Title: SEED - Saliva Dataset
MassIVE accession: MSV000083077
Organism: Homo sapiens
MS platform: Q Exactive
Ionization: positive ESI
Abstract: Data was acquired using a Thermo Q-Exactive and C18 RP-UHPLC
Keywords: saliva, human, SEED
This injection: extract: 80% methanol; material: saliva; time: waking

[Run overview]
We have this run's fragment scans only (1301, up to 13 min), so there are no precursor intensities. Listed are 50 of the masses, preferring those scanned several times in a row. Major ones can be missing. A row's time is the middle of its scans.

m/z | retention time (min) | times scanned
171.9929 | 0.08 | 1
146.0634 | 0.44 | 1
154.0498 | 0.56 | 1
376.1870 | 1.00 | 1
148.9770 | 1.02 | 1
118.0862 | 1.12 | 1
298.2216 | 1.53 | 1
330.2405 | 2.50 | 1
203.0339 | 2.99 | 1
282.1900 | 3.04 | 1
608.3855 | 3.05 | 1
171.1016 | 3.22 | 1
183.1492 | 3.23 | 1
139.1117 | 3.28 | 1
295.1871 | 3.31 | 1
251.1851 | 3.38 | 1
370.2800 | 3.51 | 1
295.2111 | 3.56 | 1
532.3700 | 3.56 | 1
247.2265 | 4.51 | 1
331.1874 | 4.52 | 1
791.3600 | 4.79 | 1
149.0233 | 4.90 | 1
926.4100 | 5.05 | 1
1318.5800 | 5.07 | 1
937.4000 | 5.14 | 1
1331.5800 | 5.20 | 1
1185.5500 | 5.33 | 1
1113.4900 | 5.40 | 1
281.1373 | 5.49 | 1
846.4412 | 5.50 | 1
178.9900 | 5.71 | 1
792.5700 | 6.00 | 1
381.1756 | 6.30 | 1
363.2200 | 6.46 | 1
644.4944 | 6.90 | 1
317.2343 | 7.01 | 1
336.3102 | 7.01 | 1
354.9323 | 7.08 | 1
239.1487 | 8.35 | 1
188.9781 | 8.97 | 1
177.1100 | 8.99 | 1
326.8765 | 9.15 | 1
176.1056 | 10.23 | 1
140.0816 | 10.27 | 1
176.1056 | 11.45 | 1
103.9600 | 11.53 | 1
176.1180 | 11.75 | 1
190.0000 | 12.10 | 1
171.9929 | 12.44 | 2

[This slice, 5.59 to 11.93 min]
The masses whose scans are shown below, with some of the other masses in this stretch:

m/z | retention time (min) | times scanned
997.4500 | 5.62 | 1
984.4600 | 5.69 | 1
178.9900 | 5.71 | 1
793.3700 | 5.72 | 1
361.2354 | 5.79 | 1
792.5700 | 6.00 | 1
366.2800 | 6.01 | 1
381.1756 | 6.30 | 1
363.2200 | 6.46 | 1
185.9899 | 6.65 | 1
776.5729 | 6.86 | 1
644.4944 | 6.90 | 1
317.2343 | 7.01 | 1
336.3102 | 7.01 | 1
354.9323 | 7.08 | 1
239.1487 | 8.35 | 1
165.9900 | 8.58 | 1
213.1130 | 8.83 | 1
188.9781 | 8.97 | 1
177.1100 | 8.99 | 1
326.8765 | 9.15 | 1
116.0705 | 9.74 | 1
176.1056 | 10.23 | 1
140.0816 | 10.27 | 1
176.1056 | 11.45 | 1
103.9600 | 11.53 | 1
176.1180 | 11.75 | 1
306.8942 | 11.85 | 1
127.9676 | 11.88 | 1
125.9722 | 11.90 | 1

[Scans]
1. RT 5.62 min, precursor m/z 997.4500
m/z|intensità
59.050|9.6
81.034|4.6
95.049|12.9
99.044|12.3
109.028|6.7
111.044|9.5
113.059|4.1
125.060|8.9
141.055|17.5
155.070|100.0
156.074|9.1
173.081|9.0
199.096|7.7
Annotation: Small ions: 155.070 C8H11O3+, 141.055 C7H9O3+, 125.060 C7H9O2+, 111.044 C6H7O2+, 109.028 C6H5O2+, 99.044 C5H7O2+, 95.049 C6H7O+, 59.050 C3H7O+.

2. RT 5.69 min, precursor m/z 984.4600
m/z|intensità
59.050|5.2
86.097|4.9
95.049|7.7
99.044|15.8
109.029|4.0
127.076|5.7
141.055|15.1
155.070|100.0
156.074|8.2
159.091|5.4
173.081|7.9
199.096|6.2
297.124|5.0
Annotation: Small ions: 159.091 C10H11N2+, 155.070 C8H11O3+, 141.055 C7H9O3+, 127.076 C7H11O2+, 99.044 C5H7O2+, 95.049 C6H7O+, 59.050 C3H7O+.

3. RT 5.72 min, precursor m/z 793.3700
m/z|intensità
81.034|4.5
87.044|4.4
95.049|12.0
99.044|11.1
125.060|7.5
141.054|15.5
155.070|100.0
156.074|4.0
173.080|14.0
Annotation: Small ions: 155.070 C8H11O3+, 125.060 C7H9O2+, 99.044 C5H7O2+, 95.049 C6H7O+.

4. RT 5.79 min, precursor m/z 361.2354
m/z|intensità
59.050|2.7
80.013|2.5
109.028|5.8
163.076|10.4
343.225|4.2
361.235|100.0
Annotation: Ion formula probably C20H34NaO4+. A better scan would help confirm this.
Fragment ions: m/z 59.050 C3H7O+; m/z 109.028 C6H5O2+; m/z 163.076 C10H11O2+; m/z 343.225 C20H32NaO3+; m/z 361.235 C20H34NaO4+ (precursor)

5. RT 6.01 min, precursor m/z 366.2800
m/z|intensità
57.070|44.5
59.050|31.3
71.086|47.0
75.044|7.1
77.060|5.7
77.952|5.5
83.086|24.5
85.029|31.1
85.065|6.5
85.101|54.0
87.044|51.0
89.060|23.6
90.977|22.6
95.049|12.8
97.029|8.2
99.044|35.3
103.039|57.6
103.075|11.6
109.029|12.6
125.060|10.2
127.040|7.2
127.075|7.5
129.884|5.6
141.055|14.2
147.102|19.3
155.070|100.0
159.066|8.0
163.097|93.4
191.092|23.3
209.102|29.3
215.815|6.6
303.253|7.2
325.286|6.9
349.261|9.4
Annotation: Small ions: 155.070 C8H11O3+, 147.102 C7H15O3+, 141.055 C7H9O3+, 127.075 C7H11O2+, 127.040 C6H7O3+, 125.060 C7H9O2+, 109.029 C6H5O2+, 103.075 C5H11O2+, 103.039 C4H7O3+, 99.044 C5H7O2+, 97.029 C5H5O2+, 95.049 C6H7O+, 89.060 C4H9O2+, 87.044 C4H7O2+, 85.101 C6H13+, 85.065 C5H9O+, 85.029 C4H5O2+, 83.086 C6H11+, 77.060 C3H9O2+, 75.044 C3H7O2+, 71.086 C5H11+, 59.050 C3H7O+, 57.070 C4H9+. Commonly read as 89.060 (polyethylene glycol unit), though other structures fit.

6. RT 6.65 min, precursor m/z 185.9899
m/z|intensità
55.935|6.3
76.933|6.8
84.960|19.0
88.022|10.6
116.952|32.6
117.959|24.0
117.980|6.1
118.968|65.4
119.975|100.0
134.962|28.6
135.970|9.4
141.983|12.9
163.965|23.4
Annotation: Likely inorganic or metal-containing ion.

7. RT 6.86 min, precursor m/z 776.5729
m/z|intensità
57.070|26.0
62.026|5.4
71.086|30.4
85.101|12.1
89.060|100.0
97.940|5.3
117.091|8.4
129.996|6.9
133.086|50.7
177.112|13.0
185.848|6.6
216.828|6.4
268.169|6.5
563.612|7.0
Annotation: C38H82NO14+; most likely C38H78O14 as [M+NH4]+. No structure assigned.
Candidates for C38H78O14 [M+NH4]+, with the chance of each: 0.47 CCCCCCCCCCCCOCCOCCOCCOCCOCCOCCOCCOCCOCCOCCOCCOCCOCCO; 0.53 not listed
Fragment ions: m/z 57.070 C4H9+; m/z 71.086 C5H11+; m/z 85.101 C6H13+; m/z 89.060 C4H9O2+; m/z 117.091 C6H13O2+; m/z 133.086 C6H13O3+; m/z 177.112 C8H17O4+; m/z 268.169 C18H22NO+

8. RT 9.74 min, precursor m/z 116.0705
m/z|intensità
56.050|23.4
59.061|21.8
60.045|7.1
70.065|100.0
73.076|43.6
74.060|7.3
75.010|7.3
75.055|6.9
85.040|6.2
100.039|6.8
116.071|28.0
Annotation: Tentatively Proline, O=C(O)C1CCCN1 (C5H9NO2, [M+H]+).
Candidates for C5H9NO2 [M+H]+, with the chance of each: 0.61 Proline, O=C(O)C1CCCN1; 0.05 2-(prop-1-enylamino)acetic acid, CC=CNCC(=O)O; 0.34 not listed
Fragment ions: m/z 56.050 C3H6N+; m/z 60.045 C2H6NO+; m/z 70.065 C4H8N+; m/z 74.060 C3H8NO+; m/z 100.039 C4H6NO2+; m/z 116.071 C5H10NO2+ (precursor)

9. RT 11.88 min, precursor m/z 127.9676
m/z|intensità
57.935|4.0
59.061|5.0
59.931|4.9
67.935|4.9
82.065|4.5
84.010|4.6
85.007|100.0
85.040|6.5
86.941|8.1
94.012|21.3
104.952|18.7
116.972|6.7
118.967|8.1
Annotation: Unknown.

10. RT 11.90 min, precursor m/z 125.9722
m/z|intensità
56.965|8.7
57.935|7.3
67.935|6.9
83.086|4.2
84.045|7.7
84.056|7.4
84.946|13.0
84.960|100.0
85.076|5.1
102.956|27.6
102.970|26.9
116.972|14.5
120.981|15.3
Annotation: Likely inorganic or metal-containing ion.

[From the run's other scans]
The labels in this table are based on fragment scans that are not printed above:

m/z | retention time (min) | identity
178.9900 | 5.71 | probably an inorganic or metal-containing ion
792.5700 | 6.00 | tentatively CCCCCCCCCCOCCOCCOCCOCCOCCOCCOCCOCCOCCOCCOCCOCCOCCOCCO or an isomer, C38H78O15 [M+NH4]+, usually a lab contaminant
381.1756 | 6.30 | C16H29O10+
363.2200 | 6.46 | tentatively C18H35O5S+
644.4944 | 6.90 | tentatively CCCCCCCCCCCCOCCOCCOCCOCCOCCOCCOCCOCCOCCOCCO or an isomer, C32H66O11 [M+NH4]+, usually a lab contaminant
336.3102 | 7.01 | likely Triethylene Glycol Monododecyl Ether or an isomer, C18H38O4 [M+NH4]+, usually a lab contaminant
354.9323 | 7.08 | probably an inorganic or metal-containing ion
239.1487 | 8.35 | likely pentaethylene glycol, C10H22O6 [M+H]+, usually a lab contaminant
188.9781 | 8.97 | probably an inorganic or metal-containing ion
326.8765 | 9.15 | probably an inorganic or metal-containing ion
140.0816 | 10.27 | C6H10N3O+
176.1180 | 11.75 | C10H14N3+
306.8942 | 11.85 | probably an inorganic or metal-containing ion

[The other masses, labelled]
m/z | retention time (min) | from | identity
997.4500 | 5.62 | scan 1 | unlabelled
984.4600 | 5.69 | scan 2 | unlabelled
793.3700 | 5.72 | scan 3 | unlabelled
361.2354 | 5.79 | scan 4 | tentatively C20H34NaO4+
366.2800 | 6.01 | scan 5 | unlabelled
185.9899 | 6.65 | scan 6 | probably an inorganic or metal-containing ion
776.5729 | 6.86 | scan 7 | probably C38H78O14 [M+NH4]+, in a PEG-type series, so probably a contaminant
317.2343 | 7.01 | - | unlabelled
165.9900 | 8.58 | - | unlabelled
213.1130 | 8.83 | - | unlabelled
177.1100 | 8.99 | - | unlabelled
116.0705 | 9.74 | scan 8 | tentatively Proline, C5H9NO2 [M+H]+
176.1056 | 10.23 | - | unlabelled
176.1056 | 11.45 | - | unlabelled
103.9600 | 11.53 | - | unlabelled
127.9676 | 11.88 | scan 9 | unlabelled
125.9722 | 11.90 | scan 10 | probably an inorganic or metal-containing ion